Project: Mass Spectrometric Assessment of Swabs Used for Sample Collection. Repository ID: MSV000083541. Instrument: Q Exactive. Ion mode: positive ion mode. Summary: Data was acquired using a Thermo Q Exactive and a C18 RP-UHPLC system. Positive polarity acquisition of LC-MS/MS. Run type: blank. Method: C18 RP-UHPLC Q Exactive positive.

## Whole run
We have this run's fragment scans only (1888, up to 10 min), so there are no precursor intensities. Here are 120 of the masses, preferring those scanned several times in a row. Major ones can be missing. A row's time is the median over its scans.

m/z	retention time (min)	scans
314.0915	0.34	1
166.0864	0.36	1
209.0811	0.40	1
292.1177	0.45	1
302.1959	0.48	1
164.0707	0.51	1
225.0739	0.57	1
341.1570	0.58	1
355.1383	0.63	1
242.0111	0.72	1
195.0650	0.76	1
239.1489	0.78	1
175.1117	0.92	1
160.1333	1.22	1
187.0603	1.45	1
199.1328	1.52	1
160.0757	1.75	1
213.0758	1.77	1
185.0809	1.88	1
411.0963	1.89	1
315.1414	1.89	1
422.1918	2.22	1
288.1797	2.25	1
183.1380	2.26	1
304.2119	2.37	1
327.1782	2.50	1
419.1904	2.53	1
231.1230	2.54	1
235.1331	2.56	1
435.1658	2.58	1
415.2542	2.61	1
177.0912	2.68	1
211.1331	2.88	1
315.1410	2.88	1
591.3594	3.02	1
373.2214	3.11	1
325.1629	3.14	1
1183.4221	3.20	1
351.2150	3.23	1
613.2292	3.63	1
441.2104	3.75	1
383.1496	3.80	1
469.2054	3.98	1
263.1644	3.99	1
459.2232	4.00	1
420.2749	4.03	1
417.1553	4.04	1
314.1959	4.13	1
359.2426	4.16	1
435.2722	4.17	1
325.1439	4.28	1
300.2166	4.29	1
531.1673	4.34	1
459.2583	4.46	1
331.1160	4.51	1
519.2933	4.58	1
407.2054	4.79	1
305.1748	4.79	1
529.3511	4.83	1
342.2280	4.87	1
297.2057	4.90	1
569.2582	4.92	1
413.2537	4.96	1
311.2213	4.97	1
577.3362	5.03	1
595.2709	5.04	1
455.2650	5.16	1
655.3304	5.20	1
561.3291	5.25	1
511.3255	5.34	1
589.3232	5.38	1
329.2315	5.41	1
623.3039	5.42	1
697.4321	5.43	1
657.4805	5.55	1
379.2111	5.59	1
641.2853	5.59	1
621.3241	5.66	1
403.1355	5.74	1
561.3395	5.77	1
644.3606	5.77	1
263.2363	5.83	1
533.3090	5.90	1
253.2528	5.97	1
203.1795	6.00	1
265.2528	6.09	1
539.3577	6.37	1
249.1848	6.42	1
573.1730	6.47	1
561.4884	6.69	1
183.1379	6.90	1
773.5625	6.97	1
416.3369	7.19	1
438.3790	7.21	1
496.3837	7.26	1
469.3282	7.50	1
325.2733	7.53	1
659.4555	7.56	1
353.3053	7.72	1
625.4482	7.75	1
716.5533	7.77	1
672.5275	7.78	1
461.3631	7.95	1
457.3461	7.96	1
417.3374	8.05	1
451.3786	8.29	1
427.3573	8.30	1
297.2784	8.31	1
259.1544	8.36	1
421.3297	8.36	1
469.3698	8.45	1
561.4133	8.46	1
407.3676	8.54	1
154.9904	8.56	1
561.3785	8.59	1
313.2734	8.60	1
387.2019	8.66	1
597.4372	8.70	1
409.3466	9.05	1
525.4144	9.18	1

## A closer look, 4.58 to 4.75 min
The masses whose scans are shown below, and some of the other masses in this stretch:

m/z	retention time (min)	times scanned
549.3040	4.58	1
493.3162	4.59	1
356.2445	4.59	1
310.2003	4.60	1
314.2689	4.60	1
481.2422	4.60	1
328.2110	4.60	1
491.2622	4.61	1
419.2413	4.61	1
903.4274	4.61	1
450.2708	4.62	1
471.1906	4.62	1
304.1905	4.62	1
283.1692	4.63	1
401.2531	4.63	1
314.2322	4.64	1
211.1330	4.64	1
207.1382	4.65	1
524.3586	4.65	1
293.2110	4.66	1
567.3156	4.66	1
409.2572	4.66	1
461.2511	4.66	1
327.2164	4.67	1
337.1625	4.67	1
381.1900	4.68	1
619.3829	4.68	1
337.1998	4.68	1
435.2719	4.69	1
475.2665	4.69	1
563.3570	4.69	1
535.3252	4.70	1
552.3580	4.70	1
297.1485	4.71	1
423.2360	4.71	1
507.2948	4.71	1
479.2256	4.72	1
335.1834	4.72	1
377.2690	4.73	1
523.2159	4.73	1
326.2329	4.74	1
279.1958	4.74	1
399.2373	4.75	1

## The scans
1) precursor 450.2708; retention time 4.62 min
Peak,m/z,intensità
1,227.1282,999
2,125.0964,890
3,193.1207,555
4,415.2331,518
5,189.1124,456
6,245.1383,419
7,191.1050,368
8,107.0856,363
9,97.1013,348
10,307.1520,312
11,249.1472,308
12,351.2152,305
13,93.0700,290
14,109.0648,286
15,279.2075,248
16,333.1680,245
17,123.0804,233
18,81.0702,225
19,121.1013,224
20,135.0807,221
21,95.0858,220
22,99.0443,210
Tentative composition C21H40NO9+.
Annotated peaks:
  81.0702 C6H9+
  93.0700 C7H9+
  95.0858 C7H11+
  97.1013 C7H13+
  99.0443 C5H7O2+
  107.0856 C8H11+
  109.0648 C7H9O+
  189.1124 C9H17O4+
  227.1282 C12H19O4+
  245.1383 C12H21O5+
  415.2331 C21H35O8+ (loss of H2O + NH3)

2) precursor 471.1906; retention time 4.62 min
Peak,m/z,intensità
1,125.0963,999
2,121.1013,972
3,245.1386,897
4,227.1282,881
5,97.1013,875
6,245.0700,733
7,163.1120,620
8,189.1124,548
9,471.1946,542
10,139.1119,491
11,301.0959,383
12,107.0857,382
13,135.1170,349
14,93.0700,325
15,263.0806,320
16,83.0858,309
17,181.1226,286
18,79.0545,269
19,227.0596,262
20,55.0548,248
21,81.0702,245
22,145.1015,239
Small ions: 163.1120 C11H15O+, 145.1015 C11H13+, 139.1119 C9H15O+, 135.1170 C10H15+, 107.0857 C8H11+, 97.1013 C7H13+, 93.0700 C7H9+, 83.0858 C6H11+, 81.0702 C6H9+, 79.0545 C6H7+, 55.0548 C4H7+. Candidate ion formulas, none certain: C28H27N2O5+ 0.28; C20H31N4O7S+ 0.12.

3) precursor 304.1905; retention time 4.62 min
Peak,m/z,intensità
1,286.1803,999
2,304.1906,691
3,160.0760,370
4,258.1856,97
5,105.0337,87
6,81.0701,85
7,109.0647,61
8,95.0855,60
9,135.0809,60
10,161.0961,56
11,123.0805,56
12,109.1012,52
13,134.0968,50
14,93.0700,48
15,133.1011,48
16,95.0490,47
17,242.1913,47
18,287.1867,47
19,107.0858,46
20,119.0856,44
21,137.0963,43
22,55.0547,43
The ion is C18H26NO3+. Confidence 0.98.
Annotated peaks:
  55.0547 C4H7+
  81.0701 C6H9+
  93.0700 C7H9+
  95.0490 C6H7O+
  95.0855 C7H11+
  105.0337 C7H5O+
  107.0858 C8H11+
  109.0647 C7H9O+
  109.1012 C8H13+
  119.0856 C9H11+
  134.0968 C9H12N+
  137.0963 C9H13O+
  160.0760 C10H10NO+
  161.0961 C11H13O+
  242.1913 C17H24N+ (loss of CH2O3)
  258.1856 C17H24NO+ (loss of CH2O2)
  286.1803 C18H24NO2+ (loss of H2O)
  304.1906 precursor

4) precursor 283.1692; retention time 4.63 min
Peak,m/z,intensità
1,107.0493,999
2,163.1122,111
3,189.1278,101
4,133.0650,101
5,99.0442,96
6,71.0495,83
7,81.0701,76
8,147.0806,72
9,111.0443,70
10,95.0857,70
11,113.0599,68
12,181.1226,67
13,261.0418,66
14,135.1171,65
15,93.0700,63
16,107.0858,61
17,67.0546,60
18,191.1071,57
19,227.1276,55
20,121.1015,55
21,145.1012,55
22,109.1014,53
The ion is C19H23O2+. Confidence 0.97.
Annotated peaks:
  67.0546 C5H7+
  71.0495 C4H7O+
  81.0701 C6H9+
  93.0700 C7H9+
  95.0857 C7H11+
  99.0442 C5H7O2+
  107.0493 C7H7O+
  107.0858 C8H11+
  109.1014 C8H13+
  111.0443 C6H7O2+
  113.0599 C6H9O2+
  133.0650 C9H9O+
  135.1171 C10H15+
  145.1012 C11H13+
  147.0806 C10H11O+
  163.1122 C11H15O+
  181.1226 C11H17O2+
  189.1278 C13H17O+ (loss of C6H6O)
  191.1071 C12H15O2+ (loss of C7H8)

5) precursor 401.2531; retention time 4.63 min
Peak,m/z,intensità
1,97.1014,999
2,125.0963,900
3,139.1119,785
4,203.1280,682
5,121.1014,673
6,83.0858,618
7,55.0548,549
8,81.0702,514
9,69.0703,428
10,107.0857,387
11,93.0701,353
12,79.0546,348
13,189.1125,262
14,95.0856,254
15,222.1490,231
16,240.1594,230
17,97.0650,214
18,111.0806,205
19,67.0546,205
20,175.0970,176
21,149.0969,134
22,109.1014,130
C21H37O7+; most likely C21H36O7 as [M+H]+. No structure assigned. Confidence 0.77.
Chance of each structure for C21H36O7 [M+H]+:
  0.10 Bonactin, CCC(O)CC1CCC(C(C)C(=O)OC(C)CC2CCC(C(C)C(=O)O)O2)O1
  0.90 something else
Annotated peaks:
  55.0548 C4H7+
  67.0546 C5H7+
  69.0703 C5H9+
  79.0546 C6H7+
  81.0702 C6H9+
  83.0858 C6H11+
  93.0701 C7H9+
  95.0856 C7H11+
  97.0650 C6H9O+
  97.1014 C7H13+
  107.0857 C8H11+
  109.1014 C8H13+
  111.0806 C7H11O+
  139.1119 C9H15O+
  149.0969 C10H13O+
  175.0970 C8H15O4+
  189.1125 C9H17O4+
  203.1280 C10H19O4+

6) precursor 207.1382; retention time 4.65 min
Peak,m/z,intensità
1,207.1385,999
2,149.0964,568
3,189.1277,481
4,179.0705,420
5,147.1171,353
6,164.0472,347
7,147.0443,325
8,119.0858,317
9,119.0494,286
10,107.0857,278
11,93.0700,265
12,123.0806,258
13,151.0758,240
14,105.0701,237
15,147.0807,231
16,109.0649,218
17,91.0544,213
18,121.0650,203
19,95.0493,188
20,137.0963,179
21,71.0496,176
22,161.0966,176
C13H19O2+; most likely C13H18O2 as [M+H]+. No structure assigned. Confidence 0.77.
Chance of each structure for C13H18O2 [M+H]+:
  0.07 4-Oxo-b-ionone, CC(=O)C=CC1=C(C)C(=O)CCC1(C)C
  0.06 CC1=CCC2(O1)C(C)=CC(=O)CC2(C)C
  0.05 3,5,5-trimethyl-4-[(E)-3-oxobut-1-enyl]cyclohex-3-en-1-one, CC(=O)C=CC1=C(C)CC(=O)CC1(C)C
  0.82 something else
Annotated peaks:
  71.0496 C4H7O+
  91.0544 C7H7+
  93.0700 C7H9+
  95.0493 C6H7O+
  105.0701 C8H9+
  107.0857 C8H11+
  109.0649 C7H9O+ (loss of C6H10O)
  119.0494 C8H7O+ (loss of C5H12O)
  119.0858 C9H11+ (loss of C4H8O2)
  121.0650 C8H9O+ (loss of C5H10O)
  137.0963 C9H13O+ (loss of C4H6O)
  147.0807 C10H11O+ (loss of C3H8O)
  147.1171 C11H15+ (loss of C2H4O2)
  149.0964 C10H13O+ (loss of C3H6O)
  151.0758 C9H11O2+ (loss of C4H8)
  161.0966 C11H13O+ (loss of C2H6O)
  189.1277 C13H17O+ (loss of H2O)
  207.1385 precursor

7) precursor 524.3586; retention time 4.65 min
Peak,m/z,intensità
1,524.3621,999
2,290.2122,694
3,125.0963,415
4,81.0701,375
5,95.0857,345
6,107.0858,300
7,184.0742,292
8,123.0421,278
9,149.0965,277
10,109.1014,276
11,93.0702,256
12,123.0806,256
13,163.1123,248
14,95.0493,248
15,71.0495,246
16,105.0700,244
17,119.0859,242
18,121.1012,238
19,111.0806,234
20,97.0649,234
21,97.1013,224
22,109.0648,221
Candidate ion formulas, none certain: C29H50NO7+ 0.85. Under C29H50NO7+: assigned ions: 290.2122 C18H28NO2+, 163.1123 C11H15O+, 149.0965 C10H13O+, 119.0859 C9H11+, 111.0806 C7H11O+, 109.1014 C8H13+, 109.0648 C7H9O+, 107.0858 C8H11+, 105.0700 C8H9+, 97.1013 C7H13+, 97.0649 C6H9O+, 95.0857 C7H11+, 95.0493 C6H7O+, 93.0702 C7H9+, 81.0701 C6H9+, 71.0495 C4H7O+. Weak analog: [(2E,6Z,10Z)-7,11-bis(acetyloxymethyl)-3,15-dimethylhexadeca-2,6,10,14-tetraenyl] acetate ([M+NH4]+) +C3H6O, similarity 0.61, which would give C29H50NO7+.

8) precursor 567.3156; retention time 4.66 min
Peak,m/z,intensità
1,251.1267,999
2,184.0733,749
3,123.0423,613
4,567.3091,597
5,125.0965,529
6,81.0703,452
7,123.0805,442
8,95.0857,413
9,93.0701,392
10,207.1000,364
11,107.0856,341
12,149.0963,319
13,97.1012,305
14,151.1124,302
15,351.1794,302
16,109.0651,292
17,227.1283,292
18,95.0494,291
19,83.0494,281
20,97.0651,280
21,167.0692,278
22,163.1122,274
Small ions: 163.1122 C11H15O+, 151.1124 C10H15O+, 149.0963 C10H13O+, 109.0651 C7H9O+, 107.0856 C8H11+, 97.1012 C7H13+, 97.0651 C6H9O+, 95.0857 C7H11+, 95.0494 C6H7O+, 93.0701 C7H9+, 83.0494 C5H7O+, 81.0703 C6H9+.

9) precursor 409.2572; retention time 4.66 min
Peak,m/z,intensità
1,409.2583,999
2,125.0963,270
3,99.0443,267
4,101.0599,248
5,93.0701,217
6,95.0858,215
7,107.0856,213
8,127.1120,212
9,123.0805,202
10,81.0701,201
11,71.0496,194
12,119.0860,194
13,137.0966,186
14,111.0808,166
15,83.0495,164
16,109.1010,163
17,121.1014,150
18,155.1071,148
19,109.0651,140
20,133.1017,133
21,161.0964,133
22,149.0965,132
Tentative composition C23H37O6+. This ion alone may not settle the call. Confidence 0.70.
Annotated peaks:
  71.0496 C4H7O+
  81.0701 C6H9+
  83.0495 C5H7O+
  93.0701 C7H9+
  95.0858 C7H11+
  99.0443 C5H7O2+
  101.0599 C5H9O2+
  107.0856 C8H11+
  109.0651 C7H9O+
  109.1010 C8H13+
  111.0808 C7H11O+
  119.0860 C9H11+
  127.1120 C8H15O+
  137.0966 C9H13O+
  149.0965 C10H13O+
  155.1071 C9H15O2+
  161.0964 C11H13O+
  409.2583 precursor

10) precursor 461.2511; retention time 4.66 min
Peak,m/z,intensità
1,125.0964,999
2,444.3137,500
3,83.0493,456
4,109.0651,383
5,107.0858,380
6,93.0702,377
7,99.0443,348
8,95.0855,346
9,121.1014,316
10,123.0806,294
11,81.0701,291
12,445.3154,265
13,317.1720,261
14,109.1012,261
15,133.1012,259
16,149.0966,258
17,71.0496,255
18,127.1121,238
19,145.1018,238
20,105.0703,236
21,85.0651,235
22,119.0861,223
Tentative composition C26H37O7+. This scan alone may not settle the call. Confidence 0.73.
Annotated peaks:
  71.0496 C4H7O+
  81.0701 C6H9+
  83.0493 C5H7O+
  85.0651 C5H9O+
  93.0702 C7H9+
  95.0855 C7H11+
  99.0443 C5H7O2+
  105.0703 C8H9+
  107.0858 C8H11+
  109.0651 C7H9O+
  109.1012 C8H13+
  119.0861 C9H11+
  127.1121 C8H15O+
  145.1018 C11H13+
  149.0966 C10H13O+

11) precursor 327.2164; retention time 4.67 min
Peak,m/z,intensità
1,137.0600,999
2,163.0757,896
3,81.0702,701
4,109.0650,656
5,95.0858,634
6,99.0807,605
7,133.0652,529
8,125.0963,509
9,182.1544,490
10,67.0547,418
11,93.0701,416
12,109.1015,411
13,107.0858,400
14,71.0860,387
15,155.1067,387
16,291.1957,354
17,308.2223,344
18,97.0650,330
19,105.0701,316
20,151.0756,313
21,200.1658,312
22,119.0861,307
C18H31O5+; most likely C18H30O5 as [M+H]+. No structure assigned. Confidence 0.76.
Annotated peaks:
  67.0547 C5H7+
  71.0860 C5H11+
  81.0702 C6H9+
  93.0701 C7H9+
  95.0858 C7H11+
  97.0650 C6H9O+
  99.0807 C6H11O+
  105.0701 C8H9+
  107.0858 C8H11+
  109.0650 C7H9O+
  109.1015 C8H13+
  119.0861 C9H11+
  133.0652 C9H9O+
  137.0600 C8H9O2+
  151.0756 C9H11O2+
  155.1067 C9H15O2+
  163.0757 C10H11O2+
  291.1957 C18H27O3+ (loss of 2 H2O)

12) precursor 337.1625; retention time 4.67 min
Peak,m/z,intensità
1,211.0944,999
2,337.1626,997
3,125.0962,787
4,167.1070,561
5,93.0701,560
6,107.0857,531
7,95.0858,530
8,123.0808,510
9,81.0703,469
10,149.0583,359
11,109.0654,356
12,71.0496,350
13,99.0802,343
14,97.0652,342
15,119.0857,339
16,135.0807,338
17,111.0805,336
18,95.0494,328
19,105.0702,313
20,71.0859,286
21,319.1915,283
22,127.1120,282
Tentative composition C16H26NaO6+. Confidence 0.69.
Annotated peaks:
  71.0496 C4H7O+
  71.0859 C5H11+
  81.0703 C6H9+
  93.0701 C7H9+
  95.0494 C6H7O+
  95.0858 C7H11+
  97.0652 C6H9O+
  99.0802 C6H11O+
  105.0702 C8H9+
  107.0857 C8H11+
  109.0654 C7H9O+
  111.0805 C7H11O+
  119.0857 C9H11+
  127.1120 C8H15O+
  149.0583 C7H10NaO2+
  167.1070 C10H15O2+
  211.0944 C9H16NaO4+
  337.1626 precursor

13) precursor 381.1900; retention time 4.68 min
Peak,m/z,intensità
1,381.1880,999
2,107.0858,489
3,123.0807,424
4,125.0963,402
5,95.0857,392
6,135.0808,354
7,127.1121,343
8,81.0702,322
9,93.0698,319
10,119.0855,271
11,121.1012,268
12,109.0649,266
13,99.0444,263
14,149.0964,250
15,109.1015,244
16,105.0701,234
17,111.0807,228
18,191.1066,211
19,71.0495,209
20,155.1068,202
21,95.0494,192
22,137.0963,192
C18H30NaO7+; most likely C18H30O7 as [M+Na]+. No structure assigned. This scan alone may not settle the call. Confidence 0.88.
Annotated peaks:
  71.0495 C4H7O+
  81.0702 C6H9+
  93.0698 C7H9+
  95.0494 C6H7O+
  95.0857 C7H11+
  99.0444 C5H7O2+
  105.0701 C8H9+
  107.0858 C8H11+
  109.0649 C7H9O+
  109.1015 C8H13+
  111.0807 C7H11O+
  119.0855 C9H11+
  127.1121 C8H15O+
  137.0963 C9H13O+
  149.0964 C10H13O+
  155.1068 C9H15O2+
  191.1066 C12H15O2+
  381.1880 precursor

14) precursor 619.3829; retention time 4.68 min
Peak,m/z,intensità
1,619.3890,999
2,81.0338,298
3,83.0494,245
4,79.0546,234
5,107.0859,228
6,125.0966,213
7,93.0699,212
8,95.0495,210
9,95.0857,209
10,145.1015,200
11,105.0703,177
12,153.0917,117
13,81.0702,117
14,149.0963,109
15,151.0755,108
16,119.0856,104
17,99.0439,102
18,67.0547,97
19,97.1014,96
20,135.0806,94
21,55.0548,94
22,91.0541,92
Tentative composition C35H55O9+. Confidence 0.63.
Annotated peaks:
  55.0548 C4H7+
  67.0547 C5H7+
  79.0546 C6H7+
  81.0338 C5H5O+
  81.0702 C6H9+
  83.0494 C5H7O+
  91.0541 C7H7+
  93.0699 C7H9+
  95.0495 C6H7O+
  95.0857 C7H11+
  97.1014 C7H13+
  99.0439 C5H7O2+
  105.0703 C8H9+
  107.0859 C8H11+
  119.0856 C9H11+
  145.1015 C11H13+
  149.0963 C10H13O+
  151.0755 C9H11O2+
  153.0917 C9H13O2+
  619.3890 precursor

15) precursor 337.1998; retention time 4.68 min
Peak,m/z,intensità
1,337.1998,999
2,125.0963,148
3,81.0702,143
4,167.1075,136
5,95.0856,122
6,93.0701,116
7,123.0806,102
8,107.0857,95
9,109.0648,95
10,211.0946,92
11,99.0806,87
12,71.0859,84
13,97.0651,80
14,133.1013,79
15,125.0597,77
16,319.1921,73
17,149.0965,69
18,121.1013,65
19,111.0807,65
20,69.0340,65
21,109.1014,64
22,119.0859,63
Tentative composition C19H29O5+. This scan alone may not settle the call. Confidence 0.64.
Chance of each structure for C19H28O5 [M+H]+:
  0.16 COC(=O)CC1CCC2(CC1)OOC1(O2)C2CC3CC(C2)CC1C3
  0.04 COC(=O)CC1CCCC2(C1)OOC1(O2)C2CC3CC(C2)CC1C3
  0.80 something else
Annotated peaks:
  69.0340 C4H5O+
  71.0859 C5H11+
  81.0702 C6H9+
  93.0701 C7H9+
  95.0856 C7H11+
  97.0651 C6H9O+
  99.0806 C6H11O+
  107.0857 C8H11+
  109.0648 C7H9O+
  109.1014 C8H13+
  111.0807 C7H11O+
  119.0859 C9H11+
  125.0597 C7H9O2+
  149.0965 C10H13O+
  167.1075 C10H15O2+
  319.1921 C19H27O4+ (loss of H2O)
  337.1998 precursor

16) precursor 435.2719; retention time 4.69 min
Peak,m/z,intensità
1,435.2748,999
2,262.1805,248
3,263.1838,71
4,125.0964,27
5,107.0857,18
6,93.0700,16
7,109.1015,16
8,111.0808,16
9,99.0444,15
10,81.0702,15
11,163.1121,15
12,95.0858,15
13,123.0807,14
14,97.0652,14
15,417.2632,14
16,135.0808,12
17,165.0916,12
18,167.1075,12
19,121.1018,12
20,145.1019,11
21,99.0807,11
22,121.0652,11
The ion is C23H40NaO6+. This ion alone may not settle the call.

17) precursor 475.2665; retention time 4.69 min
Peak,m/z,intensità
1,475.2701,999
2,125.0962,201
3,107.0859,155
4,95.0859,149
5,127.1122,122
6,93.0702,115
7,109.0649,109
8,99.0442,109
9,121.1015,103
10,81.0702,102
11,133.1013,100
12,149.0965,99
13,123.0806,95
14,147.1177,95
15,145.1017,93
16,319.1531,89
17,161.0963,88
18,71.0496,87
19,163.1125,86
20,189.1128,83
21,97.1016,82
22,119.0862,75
Tentative composition C25H40NaO7+. This ion alone may not settle the call. Confidence 0.57.
Annotated peaks:
  71.0496 C4H7O+
  81.0702 C6H9+
  93.0702 C7H9+
  95.0859 C7H11+
  97.1016 C7H13+
  99.0442 C5H7O2+
  107.0859 C8H11+
  109.0649 C7H9O+
  119.0862 C9H11+
  127.1122 C8H15O+
  145.1017 C11H13+
  147.1177 C11H15+
  149.0965 C10H13O+
  161.0963 C11H13O+
  163.1125 C11H15O+
  189.1128 C9H17O4+
  475.2701 precursor

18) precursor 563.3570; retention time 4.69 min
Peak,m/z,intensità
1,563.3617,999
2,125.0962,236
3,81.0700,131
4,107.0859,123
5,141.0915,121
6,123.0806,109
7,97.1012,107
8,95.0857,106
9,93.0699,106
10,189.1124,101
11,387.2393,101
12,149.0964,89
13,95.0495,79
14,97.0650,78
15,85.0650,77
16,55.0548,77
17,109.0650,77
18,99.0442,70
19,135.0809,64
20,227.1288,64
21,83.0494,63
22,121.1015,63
Tentative composition C32H51O8+. This scan alone may not settle the call. Confidence 0.68.
Annotated peaks:
  55.0548 C4H7+
  81.0700 C6H9+
  83.0494 C5H7O+
  85.0650 C5H9O+
  93.0699 C7H9+
  95.0495 C6H7O+
  95.0857 C7H11+
  97.0650 C6H9O+
  97.1012 C7H13+
  99.0442 C5H7O2+
  107.0859 C8H11+
  109.0650 C7H9O+
  141.0915 C8H13O2+
  149.0964 C10H13O+
  189.1124 C9H17O4+
  227.1288 C12H19O4+
  387.2393 C20H35O7+
  563.3617 precursor

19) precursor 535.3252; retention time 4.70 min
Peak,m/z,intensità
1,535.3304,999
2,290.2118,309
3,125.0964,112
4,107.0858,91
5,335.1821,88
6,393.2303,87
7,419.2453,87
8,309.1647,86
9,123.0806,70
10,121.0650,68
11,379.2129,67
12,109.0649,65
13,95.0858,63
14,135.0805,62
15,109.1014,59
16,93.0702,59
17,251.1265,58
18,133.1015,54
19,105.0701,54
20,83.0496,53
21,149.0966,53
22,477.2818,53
Small ions: 149.0966 C10H13O+, 121.0650 C8H9O+, 109.1014 C8H13+, 109.0649 C7H9O+, 107.0858 C8H11+, 105.0701 C8H9+, 95.0858 C7H11+, 93.0702 C7H9+, 83.0496 C5H7O+.

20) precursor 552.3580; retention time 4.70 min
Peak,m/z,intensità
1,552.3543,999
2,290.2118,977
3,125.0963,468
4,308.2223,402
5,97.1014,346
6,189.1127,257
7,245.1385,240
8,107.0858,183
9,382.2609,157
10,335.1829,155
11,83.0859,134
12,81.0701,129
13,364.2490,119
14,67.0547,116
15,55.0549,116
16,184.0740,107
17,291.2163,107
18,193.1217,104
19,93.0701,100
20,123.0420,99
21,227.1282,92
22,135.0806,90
Small ions: 107.0858 C8H11+, 97.1014 C7H13+, 93.0701 C7H9+, 83.0859 C6H11+, 81.0701 C6H9+, 67.0547 C5H7+, 55.0549 C4H7+.

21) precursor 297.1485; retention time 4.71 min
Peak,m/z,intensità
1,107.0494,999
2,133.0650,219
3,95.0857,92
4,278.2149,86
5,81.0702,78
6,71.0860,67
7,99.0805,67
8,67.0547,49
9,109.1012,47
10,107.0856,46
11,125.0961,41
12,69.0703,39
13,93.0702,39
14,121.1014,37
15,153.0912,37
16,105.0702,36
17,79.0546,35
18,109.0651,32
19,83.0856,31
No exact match. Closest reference: 1,7-bis(4-hydroxyphenyl)heptan-3-one, O=C(CCCCc1ccc(O)cc1)CCc1ccc(O)cc1 ([M+H]+ 299.1642), shifted by -2.0157 (-H2). That gives C19H20O3 ([M+H]+). The link is tentative.
Annotated peaks:
  67.0547 C5H7+
  69.0703 C5H9+
  71.0860 C5H11+
  79.0546 C6H7+
  81.0702 C6H9+
  83.0856 C6H11+
  93.0702 C7H9+
  95.0857 C7H11+
  105.0702 C8H9+
  107.0494 C7H7O+
  107.0856 C8H11+
  109.0651 C7H9O+
  109.1012 C8H13+
  133.0650 C9H9O+

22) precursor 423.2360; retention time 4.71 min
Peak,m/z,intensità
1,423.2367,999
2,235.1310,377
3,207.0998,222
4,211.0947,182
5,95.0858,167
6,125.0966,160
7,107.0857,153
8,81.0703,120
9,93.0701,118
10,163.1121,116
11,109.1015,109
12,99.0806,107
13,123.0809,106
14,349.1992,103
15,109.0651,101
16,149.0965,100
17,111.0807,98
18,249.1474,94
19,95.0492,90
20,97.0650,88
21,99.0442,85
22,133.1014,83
Comes out with scan 5, and the two masses fit one molecule, C21H36O7, as [M+H]+ there and [M+Na]+ here. That would make the ion C21H36NaO7+.
Annotated peaks:
  81.0703 C6H9+
  93.0701 C7H9+
  95.0492 C6H7O+
  95.0858 C7H11+
  97.0650 C6H9O+
  99.0442 C5H7O2+
  99.0806 C6H11O+
  107.0857 C8H11+
  109.0651 C7H9O+
  109.1015 C8H13+
  111.0807 C7H11O+
  149.0965 C10H13O+
  163.1121 C11H15O+
  207.0998 C10H16NaO3+
  211.0947 C9H16NaO4+
  235.1310 C12H20NaO3+
  249.1474 C13H22NaO3+
  349.1992 C18H30NaO5+ (loss of C3H6O2)
  423.2367 precursor

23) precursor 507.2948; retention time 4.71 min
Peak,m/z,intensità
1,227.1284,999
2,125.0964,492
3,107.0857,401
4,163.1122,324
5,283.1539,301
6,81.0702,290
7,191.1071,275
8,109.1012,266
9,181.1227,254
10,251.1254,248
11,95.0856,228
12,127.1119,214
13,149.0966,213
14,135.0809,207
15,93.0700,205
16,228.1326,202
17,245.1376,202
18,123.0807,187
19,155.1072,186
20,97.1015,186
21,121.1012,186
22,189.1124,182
Candidate ion formulas, none certain: C28H43O8+ 0.80. Under C28H43O8+: peaks explained: 283.1539 C15H23O5+, 245.1376 C12H21O5+, 227.1284 C12H19O4+, 191.1071 C12H15O2+, 189.1124 C9H17O4+, 181.1227 C11H17O2+, 163.1122 C11H15O+, 155.1072 C9H15O2+, 149.0966 C10H13O+, 127.1119 C8H15O+, 109.1012 C8H13+, 107.0857 C8H11+, 97.1015 C7H13+, 95.0856 C7H11+, 93.0700 C7H9+, 81.0702 C6H9+.

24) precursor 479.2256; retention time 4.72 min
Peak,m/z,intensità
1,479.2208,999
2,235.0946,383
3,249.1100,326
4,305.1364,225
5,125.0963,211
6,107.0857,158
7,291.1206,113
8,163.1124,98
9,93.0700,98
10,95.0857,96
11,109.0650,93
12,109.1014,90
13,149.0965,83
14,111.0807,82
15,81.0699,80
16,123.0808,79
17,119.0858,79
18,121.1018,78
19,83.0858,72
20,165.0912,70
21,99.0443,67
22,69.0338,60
Small ions: 163.1124 C11H15O+, 149.0965 C10H13O+, 119.0858 C9H11+, 111.0807 C7H11O+, 109.1014 C8H13+, 109.0650 C7H9O+, 107.0857 C8H11+, 99.0443 C5H7O2+, 95.0857 C7H11+, 93.0700 C7H9+, 83.0858 C6H11+, 81.0699 C6H9+, 69.0338 C4H5O+. Candidate ion formulas, none certain: C23H36NaO9+ 0.23.

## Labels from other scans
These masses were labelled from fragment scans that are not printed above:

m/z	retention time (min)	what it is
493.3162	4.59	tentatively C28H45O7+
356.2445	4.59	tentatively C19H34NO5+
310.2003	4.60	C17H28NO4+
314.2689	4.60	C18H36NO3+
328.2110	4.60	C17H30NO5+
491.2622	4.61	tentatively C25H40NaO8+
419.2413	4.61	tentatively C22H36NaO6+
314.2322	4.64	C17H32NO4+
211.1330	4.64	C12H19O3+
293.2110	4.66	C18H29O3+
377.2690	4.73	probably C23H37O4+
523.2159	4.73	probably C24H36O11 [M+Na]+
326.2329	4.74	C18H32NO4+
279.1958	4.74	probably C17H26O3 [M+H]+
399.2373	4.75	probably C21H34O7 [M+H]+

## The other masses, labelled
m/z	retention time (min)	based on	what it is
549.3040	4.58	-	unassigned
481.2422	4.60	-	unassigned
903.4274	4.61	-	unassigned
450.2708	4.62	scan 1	tentatively C21H40NO9+
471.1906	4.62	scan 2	unassigned
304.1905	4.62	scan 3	C18H26NO3+
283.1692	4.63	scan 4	C19H23O2+
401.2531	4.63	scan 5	probably C21H36O7 [M+H]+
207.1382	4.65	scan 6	probably C13H18O2 [M+H]+
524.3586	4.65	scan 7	unassigned
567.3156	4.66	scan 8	unassigned
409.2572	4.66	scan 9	tentatively C23H37O6+
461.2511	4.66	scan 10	tentatively C26H37O7+
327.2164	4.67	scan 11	probably C18H30O5 [M+H]+
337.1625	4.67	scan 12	tentatively C16H26NaO6+
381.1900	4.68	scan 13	probably C18H30O7 [M+Na]+
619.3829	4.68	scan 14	tentatively C35H55O9+
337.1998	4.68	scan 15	tentatively C19H29O5+
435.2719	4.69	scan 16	probably C23H40NaO6+
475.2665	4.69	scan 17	tentatively C25H40NaO7+
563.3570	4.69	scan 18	tentatively C32H51O8+
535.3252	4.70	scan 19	unassigned
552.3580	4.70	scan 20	unassigned
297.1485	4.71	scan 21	probably C19H20O3 [M+H]+
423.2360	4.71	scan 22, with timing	probably [M+Na]+ of the molecule that gives 401.2531 (C21H36O7)
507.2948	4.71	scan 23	unassigned
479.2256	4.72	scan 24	unassigned
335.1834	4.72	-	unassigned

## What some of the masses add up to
- At 4.63 min, 2 masses probably come from one molecule, C21H36O7: 401.2531 [M+H]+ and 423.2360 [M+Na]+.